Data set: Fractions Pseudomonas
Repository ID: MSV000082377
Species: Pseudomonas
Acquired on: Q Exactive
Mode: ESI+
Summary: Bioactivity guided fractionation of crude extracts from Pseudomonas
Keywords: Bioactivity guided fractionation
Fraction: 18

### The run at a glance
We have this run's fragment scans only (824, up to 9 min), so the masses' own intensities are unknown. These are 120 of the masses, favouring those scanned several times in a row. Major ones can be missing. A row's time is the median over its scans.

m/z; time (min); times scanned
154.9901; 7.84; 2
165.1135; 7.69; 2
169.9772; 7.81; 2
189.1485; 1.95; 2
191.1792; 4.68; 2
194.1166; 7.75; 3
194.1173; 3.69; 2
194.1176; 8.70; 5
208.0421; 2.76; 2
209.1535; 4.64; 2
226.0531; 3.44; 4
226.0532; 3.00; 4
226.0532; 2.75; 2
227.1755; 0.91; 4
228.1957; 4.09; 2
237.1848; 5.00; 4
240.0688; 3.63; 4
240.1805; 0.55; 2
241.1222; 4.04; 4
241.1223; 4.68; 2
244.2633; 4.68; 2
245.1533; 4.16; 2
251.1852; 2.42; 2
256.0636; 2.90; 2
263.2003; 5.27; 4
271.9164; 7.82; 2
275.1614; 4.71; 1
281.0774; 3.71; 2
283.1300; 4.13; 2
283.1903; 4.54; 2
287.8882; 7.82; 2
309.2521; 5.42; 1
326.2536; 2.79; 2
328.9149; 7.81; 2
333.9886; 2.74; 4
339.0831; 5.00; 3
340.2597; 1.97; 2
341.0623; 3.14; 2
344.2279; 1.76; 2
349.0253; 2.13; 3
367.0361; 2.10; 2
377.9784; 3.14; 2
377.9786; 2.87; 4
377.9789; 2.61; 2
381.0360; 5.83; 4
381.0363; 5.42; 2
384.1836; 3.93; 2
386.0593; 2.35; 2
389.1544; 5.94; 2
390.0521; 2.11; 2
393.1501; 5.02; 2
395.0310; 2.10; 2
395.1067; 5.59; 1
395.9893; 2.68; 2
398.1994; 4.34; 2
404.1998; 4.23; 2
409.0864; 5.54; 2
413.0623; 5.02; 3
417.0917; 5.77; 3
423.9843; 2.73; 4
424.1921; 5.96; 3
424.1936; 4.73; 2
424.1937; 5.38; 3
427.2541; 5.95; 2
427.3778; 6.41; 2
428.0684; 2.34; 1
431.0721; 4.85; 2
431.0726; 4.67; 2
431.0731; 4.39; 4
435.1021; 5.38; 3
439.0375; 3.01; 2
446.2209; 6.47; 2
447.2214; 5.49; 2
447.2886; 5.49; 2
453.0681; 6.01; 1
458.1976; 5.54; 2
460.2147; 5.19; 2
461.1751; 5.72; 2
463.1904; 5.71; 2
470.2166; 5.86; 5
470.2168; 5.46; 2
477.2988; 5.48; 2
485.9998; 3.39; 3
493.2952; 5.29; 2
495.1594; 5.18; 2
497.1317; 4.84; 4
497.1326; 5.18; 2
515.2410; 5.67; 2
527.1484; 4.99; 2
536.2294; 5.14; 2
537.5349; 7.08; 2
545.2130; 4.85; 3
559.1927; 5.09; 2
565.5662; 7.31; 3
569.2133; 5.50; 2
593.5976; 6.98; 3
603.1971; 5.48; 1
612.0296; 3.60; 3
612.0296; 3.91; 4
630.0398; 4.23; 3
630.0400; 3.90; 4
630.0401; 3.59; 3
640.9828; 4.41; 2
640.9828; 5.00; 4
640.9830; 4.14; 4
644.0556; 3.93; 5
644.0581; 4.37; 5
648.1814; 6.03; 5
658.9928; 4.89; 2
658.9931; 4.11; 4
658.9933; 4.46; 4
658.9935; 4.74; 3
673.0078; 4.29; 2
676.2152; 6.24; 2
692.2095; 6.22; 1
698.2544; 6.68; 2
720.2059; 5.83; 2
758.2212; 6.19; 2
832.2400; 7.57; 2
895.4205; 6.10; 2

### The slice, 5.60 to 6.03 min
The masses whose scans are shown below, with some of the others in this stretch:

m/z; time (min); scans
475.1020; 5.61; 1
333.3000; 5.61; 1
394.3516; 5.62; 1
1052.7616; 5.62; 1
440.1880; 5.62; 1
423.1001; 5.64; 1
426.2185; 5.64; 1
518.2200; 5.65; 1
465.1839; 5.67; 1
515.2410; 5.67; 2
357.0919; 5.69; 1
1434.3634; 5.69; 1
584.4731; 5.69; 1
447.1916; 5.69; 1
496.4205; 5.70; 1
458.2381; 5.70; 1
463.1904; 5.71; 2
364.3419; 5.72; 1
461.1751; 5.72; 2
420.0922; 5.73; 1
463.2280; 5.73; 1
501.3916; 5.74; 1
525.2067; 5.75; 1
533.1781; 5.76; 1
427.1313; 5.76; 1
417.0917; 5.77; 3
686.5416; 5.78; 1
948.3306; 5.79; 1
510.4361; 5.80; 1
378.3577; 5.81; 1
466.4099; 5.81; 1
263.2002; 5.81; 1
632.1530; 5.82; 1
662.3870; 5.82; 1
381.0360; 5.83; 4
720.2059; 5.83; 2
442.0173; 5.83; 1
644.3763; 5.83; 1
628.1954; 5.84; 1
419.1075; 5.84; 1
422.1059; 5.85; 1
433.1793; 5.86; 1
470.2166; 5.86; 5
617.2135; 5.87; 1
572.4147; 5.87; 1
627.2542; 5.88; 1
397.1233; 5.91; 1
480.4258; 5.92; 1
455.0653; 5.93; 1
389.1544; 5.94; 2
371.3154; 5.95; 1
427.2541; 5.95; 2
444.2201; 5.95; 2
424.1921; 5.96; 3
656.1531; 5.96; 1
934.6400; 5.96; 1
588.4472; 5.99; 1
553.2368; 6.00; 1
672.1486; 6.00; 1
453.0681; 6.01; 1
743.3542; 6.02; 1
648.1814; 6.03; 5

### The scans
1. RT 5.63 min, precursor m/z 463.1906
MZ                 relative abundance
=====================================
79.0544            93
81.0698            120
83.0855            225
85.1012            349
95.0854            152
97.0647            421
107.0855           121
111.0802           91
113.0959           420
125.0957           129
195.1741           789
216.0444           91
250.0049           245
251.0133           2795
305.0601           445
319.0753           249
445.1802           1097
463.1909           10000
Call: Ranked ion formulas (unconfirmed): C23H31N2O6S+, score 0.17. Mass differences fit H2O to 445.1802. Low-mass fragments fit 113.0959 C7H13O+, 97.0647 C6H9O+, 95.0854 C7H11+, 85.1012 C6H13+, 83.0855 C6H11+.

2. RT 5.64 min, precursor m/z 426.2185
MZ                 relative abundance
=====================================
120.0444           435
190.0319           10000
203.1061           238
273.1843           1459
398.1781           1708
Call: Ranked ion formulas (unconfirmed): C22H33N3NaO2S+, score 0.08.

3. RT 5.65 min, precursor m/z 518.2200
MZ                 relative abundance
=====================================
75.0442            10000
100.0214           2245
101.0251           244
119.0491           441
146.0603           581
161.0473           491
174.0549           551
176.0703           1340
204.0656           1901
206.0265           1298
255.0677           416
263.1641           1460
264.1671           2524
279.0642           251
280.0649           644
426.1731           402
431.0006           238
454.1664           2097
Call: Low-mass fragments fit 75.0442 C3H7O2+.

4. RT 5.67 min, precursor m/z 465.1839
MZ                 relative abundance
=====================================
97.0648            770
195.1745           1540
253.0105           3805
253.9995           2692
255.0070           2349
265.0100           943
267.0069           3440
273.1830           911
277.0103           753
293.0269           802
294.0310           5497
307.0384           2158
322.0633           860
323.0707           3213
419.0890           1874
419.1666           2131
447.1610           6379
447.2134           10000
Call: Low-mass fragments fit 97.0648 C6H9O+.

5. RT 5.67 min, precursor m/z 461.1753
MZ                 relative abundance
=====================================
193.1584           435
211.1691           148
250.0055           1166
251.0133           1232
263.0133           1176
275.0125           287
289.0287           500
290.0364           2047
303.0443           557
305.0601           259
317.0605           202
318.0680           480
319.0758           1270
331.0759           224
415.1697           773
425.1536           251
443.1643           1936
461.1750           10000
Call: Best ion formula, uncertain: C26H30NaO4S+. This ion alone may not settle the call. Estimated probability 0.77.
Annotated peaks:
- m/z 193.1584 C13H21O+
- m/z 211.1691 C13H23O2+
- m/z 250.0055 C13H7NaO2S+•
- m/z 263.0133 C14H8NaO2S+
- m/z 275.0125 C15H8NaO2S+
- m/z 289.0287 C16H10NaO2S+
- m/z 290.0364 C16H11NaO2S+•
- m/z 303.0443 C17H12NaO2S+
- m/z 305.0601 C17H14NaO2S+
- m/z 317.0605 C18H14NaO2S+
- m/z 318.0680 C18H15NaO2S+•
- m/z 319.0758 C18H16NaO2S+
- m/z 331.0759 C19H16NaO2S+
- m/z 415.1697 C25H28NaO2S+
- m/z 443.1643 C26H28NaO3S+
- m/z 461.1750 C26H30NaO4S+ precursor

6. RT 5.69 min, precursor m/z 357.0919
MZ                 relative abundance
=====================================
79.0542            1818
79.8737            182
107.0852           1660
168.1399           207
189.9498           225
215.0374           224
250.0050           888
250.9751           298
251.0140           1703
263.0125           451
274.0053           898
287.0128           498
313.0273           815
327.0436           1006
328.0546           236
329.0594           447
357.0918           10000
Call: Best ion formula, uncertain: C20H19Cl2N2+. Estimated probability 0.64.
Annotated peaks:
- m/z 79.0542 C6H7+
- m/z 107.0852 C8H11+
- m/z 215.0374 C12H8ClN2+
- m/z 250.0050 C12H8Cl2N2+•
- m/z 251.0140 C12H9Cl2N2+
- m/z 263.0125 C13H9Cl2N2+
- m/z 274.0053 C14H8Cl2N2+•
- m/z 287.0128 C15H9Cl2N2+
- m/z 327.0436 C18H13Cl2N2+
- m/z 329.0594 C18H15Cl2N2+
- m/z 357.0918 C20H19Cl2N2+ precursor
Structure candidates for C20H18Cl2N2 [M+H]+, most likely first:
- C=C1C(C)=CC(c2ccccc2)=C(c2ncc(Cl)cc2Cl)N1CC (17%)
- not listed (83%)

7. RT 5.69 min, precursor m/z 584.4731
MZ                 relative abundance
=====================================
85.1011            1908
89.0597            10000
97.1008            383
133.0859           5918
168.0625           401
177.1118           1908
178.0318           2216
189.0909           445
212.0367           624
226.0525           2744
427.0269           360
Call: Tentatively CCCCCCCCCCCCCCOCCOCCOCCOCCOCCOCCOCCOCCO or a related isomer (C30H62O9, [M+NH4]+). Estimated probability 0.56.
Annotated peaks:
- m/z 85.1011 C6H13+
- m/z 89.0597 C4H9O2+
- m/z 133.0859 C6H13O3+
- m/z 177.1118 C8H17O4+
- m/z 189.0909 C12H13O2+

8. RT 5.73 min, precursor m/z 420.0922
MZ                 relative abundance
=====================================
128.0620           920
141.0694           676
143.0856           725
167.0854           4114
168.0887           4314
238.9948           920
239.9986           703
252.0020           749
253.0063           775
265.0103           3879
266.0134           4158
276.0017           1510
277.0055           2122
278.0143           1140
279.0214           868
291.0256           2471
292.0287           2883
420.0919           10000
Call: Ranked ion formulas (unconfirmed): C20H17ClF2N3O3+, score 0.23. Low-mass fragments fit 143.0856 C11H11+, 141.0694 C11H9+.

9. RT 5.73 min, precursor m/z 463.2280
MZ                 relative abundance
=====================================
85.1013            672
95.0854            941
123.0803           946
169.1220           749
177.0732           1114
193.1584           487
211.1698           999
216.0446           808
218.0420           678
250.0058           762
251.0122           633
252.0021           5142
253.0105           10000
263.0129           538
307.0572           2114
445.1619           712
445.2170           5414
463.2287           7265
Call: Mass differences fit H2O to 445.2170. Low-mass fragments fit 169.1220 C10H17O2+, 123.0803 C8H11O+, 95.0854 C7H11+, 85.1013 C6H13+.

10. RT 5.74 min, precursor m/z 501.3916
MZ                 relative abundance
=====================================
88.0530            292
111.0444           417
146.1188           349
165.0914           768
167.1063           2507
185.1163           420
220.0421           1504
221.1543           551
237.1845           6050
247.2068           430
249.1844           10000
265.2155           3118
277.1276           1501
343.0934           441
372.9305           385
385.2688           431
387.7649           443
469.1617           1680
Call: Ranked ion formulas (unconfirmed): C32H53O4+, score 0.24. Low-mass fragments fit 165.0914 C10H13O2+.

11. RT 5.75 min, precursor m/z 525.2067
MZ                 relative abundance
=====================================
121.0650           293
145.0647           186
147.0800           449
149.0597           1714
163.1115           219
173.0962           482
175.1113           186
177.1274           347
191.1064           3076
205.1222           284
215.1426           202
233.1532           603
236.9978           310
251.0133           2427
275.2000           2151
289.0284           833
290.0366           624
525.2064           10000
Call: Ranked ion formulas (unconfirmed): C24H33N2O11+, score 0.25; C36H29O4+, score 0.20. Low-mass fragments fit 163.1115 C11H15O+, 121.0650 C8H9O+.

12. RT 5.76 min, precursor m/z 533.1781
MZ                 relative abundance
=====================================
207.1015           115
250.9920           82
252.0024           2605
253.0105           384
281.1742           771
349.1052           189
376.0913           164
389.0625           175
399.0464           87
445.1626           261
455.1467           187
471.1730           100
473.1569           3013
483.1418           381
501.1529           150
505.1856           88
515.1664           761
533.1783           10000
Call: Best ion formula, uncertain: C28H30NaO9+. Estimated probability 0.81.
Annotated peaks:
- m/z 281.1742 C16H25O4+
- m/z 389.0625 C20H14NaO7+
- m/z 473.1569 C26H26NaO7+
- m/z 501.1529 C27H26NaO8+
- m/z 515.1664 C28H28NaO8+
- m/z 533.1783 C28H30NaO9+ precursor

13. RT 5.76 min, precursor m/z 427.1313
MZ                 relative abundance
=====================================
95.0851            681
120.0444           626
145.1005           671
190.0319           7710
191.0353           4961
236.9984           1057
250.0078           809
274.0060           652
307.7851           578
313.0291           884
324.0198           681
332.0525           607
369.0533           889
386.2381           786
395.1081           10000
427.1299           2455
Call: Low-mass fragments fit 145.1005 C11H13+, 95.0851 C7H11+.

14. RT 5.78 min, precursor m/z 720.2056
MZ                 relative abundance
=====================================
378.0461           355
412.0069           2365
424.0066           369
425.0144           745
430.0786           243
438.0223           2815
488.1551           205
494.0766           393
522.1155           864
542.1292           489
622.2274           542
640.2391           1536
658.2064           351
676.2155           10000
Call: Mass differences fit CO2 to 676.2155.

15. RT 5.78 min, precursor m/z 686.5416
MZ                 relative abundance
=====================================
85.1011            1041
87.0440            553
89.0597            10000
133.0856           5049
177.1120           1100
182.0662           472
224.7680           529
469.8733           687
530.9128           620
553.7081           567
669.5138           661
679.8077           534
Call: Low-mass fragments fit 133.0856 C6H13O3+, 89.0597 C4H9O2+, 87.0440 C4H7O2+, 85.1011 C6H13+. Possible markers: 133.0856 (polyethylene glycol unit), 89.0597 (polyethylene glycol unit).

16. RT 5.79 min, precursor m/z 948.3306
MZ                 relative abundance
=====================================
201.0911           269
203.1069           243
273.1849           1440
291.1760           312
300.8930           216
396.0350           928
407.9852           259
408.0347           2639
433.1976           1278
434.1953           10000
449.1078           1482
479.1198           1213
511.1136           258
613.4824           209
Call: Best ion formula, uncertain: C36H58N3O26+. Estimated probability 0.53.
Annotated peaks:
- m/z 273.1849 C18H25O2+
- m/z 433.1976 C22H29N2O7+
- m/z 434.1953 C26H28NO5+
- m/z 479.1198 C22H23O12+

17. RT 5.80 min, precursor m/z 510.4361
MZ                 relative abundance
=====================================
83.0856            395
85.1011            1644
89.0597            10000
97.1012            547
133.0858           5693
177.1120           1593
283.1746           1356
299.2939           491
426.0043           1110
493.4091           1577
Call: C27H60NO7+; most likely C27H56O7 as [M+NH4]+. No structure assigned. Estimated probability 0.98. Class: Organooxygen compounds.
Annotated peaks:
- m/z 85.1011 C6H13+
- m/z 97.1012 C7H13+
- m/z 283.1746 C12H27O7+
- m/z 493.4091 C27H57O7+
Structure candidates for C27H56O7 [M+NH4]+, most likely first:
- CCCCCCCCCCCCCCCOCCOCCOCCOCCOCCOCCO (50%)
- not listed (50%)

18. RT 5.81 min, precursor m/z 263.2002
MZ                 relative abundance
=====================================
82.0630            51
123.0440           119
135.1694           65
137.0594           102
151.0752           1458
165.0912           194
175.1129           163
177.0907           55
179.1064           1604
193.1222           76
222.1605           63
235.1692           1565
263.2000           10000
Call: Composition C17H27O2+; not identified further. Estimated probability 0.99.
Annotated peaks:
- m/z 123.0440 C7H7O2+
- m/z 137.0594 C8H9O2+
- m/z 151.0752 C9H11O2+
- m/z 165.0912 C10H13O2+
- m/z 179.1064 C11H15O2+
- m/z 193.1222 C12H17O2+
- m/z 235.1692 C15H23O2+
- m/z 263.2000 C17H27O2+ precursor

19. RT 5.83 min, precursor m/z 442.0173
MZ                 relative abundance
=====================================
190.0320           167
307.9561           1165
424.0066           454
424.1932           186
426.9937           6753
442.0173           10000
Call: Not annotated.

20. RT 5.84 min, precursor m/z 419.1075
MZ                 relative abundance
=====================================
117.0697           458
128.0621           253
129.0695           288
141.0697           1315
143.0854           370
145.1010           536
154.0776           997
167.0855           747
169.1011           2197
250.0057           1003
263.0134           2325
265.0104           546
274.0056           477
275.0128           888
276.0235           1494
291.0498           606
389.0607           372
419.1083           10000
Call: Low-mass fragments fit 169.1011 C13H13+, 145.1010 C11H13+, 143.0854 C11H11+, 141.0697 C11H9+, 129.0695 C10H9+, 117.0697 C9H9+.

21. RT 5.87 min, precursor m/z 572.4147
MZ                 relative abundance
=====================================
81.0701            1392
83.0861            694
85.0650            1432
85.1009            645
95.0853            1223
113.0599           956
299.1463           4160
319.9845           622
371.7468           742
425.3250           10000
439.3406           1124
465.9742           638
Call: Best ion formula, uncertain: C31H58NO8+.
Annotated peaks:
- m/z 81.0701 C6H9+
- m/z 83.0861 C6H11+
- m/z 85.0650 C5H9O+
- m/z 85.1009 C6H13+
- m/z 95.0853 C7H11+
- m/z 113.0599 C6H9O2+
- m/z 425.3250 C25H45O5+
- m/z 439.3406 C26H47O5+

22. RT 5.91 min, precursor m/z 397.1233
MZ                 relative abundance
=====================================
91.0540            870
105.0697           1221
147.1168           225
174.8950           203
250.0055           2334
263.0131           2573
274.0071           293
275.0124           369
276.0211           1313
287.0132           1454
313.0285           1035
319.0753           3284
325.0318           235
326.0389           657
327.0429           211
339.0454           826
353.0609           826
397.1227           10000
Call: Mass differences fit C6H6 to 319.0753. Low-mass fragments fit 147.1168 C11H15+, 105.0697 C8H9+, 91.0540 C7H7+. Possible markers: 91.0540 (benzyl or tropylium).

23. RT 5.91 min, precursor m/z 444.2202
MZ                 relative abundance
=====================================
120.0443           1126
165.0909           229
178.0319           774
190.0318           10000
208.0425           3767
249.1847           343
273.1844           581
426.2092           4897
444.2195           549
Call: C25H34NO4S+; most likely C25H33NO4S as [M+H]+. No structure assigned. Estimated probability 0.97.
Annotated peaks:
- m/z 120.0443 C7H6NO+
- m/z 178.0319 C9H8NOS+
- m/z 190.0318 C10H8NOS+
- m/z 208.0425 C10H10NO2S+
- m/z 273.1844 C18H25O2+
- m/z 426.2092 C25H32NO3S+
- m/z 444.2195 C25H34NO4S+ precursor

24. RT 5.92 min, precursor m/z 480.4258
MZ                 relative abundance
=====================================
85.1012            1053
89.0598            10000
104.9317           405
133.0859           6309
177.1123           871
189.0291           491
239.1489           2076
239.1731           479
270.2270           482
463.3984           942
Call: Tentatively 2-[2-[2-[2-(2-hexadecoxyethoxy)ethoxy]ethoxy]ethoxy]ethanol, CCCCCCCCCCCCCCCCOCCOCCOCCOCCOCCO or a related isomer (C26H54O6, [M+NH4]+). Estimated probability 0.68. Class: Organooxygen compounds.
Annotated peaks:
- m/z 85.1012 C6H13+
- m/z 239.1489 C10H23O6+
- m/z 463.3984 C26H55O6+

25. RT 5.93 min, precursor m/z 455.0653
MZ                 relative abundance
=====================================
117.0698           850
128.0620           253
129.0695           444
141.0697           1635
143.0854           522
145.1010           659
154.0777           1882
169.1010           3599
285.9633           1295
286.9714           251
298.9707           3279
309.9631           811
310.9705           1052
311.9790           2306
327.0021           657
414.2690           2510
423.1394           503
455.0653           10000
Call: Low-mass fragments fit 169.1010 C13H13+, 145.1010 C11H13+, 143.0854 C11H11+, 141.0697 C11H9+, 129.0695 C10H9+, 117.0698 C9H9+.

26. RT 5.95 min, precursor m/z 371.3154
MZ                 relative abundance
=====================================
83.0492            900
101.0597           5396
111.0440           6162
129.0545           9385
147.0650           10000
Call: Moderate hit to Di(2-ethylhexyl) adipate, CCCCC(CC)COC(=O)CCCCC(=O)OCC(CC)CCCC; C22H42O4 as [M+H]+. The formula is firmer than the structure.
Annotated peaks:
- m/z 83.0492 C5H7O+
- m/z 101.0597 C5H9O2+
- m/z 111.0440 C6H7O2+
- m/z 129.0545 C6H9O3+
- m/z 147.0650 C6H11O4+

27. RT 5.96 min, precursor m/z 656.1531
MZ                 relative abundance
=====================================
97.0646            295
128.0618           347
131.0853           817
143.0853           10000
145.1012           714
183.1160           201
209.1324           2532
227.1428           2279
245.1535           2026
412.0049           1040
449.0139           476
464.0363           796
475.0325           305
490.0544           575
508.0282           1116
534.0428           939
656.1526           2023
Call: Low-mass fragments fit 145.1012 C11H13+, 143.0853 C11H11+, 131.0853 C10H11+.

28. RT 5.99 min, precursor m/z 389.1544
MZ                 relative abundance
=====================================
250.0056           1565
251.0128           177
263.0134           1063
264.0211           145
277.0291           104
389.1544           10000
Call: Best ion formula, uncertain: C22H27Cl2N2+. Estimated probability 0.83.
Annotated peaks:
- m/z 250.0056 C12H8Cl2N2+•
- m/z 251.0128 C12H9Cl2N2+
- m/z 263.0134 C13H9Cl2N2+
- m/z 277.0291 C14H11Cl2N2+
- m/z 389.1544 C22H27Cl2N2+ precursor

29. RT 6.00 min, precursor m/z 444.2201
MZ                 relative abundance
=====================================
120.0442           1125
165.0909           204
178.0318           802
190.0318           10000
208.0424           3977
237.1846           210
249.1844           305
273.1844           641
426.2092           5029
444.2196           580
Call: C25H34NO4S+; most likely C25H33NO4S as [M+H]+. No structure assigned. Estimated probability 0.97.
Annotated peaks:
- m/z 120.0442 C7H6NO+
- m/z 178.0318 C9H8NOS+
- m/z 190.0318 C10H8NOS+
- m/z 208.0424 C10H10NO2S+
- m/z 273.1844 C18H25O2+
- m/z 426.2092 C25H32NO3S+
- m/z 444.2196 C25H34NO4S+ precursor

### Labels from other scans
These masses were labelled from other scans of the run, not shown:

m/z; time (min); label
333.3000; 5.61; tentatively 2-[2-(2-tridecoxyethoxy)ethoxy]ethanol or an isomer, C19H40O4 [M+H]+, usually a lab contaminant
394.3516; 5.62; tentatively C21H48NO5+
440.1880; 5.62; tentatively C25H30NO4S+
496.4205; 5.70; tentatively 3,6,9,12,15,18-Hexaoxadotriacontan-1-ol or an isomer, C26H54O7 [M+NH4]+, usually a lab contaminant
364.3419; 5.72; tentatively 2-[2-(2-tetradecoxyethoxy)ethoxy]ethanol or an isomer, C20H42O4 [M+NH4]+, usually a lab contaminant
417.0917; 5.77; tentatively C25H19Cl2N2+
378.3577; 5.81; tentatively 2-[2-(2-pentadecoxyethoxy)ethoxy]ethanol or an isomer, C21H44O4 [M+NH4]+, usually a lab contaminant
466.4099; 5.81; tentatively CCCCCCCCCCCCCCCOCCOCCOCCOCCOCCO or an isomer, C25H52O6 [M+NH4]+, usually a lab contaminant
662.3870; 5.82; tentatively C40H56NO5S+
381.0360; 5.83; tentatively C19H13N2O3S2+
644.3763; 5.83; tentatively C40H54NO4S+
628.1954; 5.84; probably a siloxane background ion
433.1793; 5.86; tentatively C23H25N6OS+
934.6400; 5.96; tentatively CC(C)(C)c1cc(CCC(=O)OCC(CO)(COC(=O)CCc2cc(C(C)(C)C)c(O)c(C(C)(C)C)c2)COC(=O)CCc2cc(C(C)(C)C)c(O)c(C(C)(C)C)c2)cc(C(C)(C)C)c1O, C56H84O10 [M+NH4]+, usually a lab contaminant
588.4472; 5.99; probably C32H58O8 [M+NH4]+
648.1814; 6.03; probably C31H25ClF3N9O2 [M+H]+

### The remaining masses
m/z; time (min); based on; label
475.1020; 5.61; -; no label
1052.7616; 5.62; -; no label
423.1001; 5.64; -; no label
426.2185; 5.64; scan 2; no label
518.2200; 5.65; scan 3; no label
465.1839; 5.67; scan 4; no label
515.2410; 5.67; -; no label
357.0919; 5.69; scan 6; tentatively C20H19Cl2N2+
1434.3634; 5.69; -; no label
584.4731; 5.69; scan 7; tentatively CCCCCCCCCCCCCCOCCOCCOCCOCCOCCOCCOCCOCCO or an isomer, C30H62O9 [M+NH4]+, usually a lab contaminant
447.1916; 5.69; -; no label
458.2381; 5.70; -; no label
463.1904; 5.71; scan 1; no label
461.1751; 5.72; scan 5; tentatively C26H30NaO4S+
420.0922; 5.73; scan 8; no label
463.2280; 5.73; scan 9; no label
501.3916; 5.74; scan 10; no label
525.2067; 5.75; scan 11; no label
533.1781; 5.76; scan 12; tentatively C28H30NaO9+
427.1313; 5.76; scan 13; no label
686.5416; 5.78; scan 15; no label
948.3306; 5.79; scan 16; tentatively C36H58N3O26+
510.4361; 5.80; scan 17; probably C27H56O7 [M+NH4]+
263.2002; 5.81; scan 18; C17H27O2+
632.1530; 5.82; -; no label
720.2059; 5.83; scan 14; no label
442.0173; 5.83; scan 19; no label
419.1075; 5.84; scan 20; no label
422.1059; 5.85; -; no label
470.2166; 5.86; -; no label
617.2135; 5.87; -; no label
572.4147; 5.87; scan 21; tentatively C31H58NO8+
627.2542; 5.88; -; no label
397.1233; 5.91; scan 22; no label
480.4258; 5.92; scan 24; tentatively 2-[2-[2-[2-(2-hexadecoxyethoxy)ethoxy]ethoxy]ethoxy]ethanol or an isomer, C26H54O6 [M+NH4]+, usually a lab contaminant
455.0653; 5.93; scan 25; no label
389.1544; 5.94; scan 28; tentatively C22H27Cl2N2+
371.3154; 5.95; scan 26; tentatively Di(2-ethylhexyl) adipate or an isomer, C22H42O4 [M+H]+, usually a lab contaminant
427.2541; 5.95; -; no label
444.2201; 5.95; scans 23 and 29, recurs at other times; probably C25H33NO4S [M+H]+ (perhaps background, or a peak's tail)
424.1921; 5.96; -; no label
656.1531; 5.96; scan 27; no label
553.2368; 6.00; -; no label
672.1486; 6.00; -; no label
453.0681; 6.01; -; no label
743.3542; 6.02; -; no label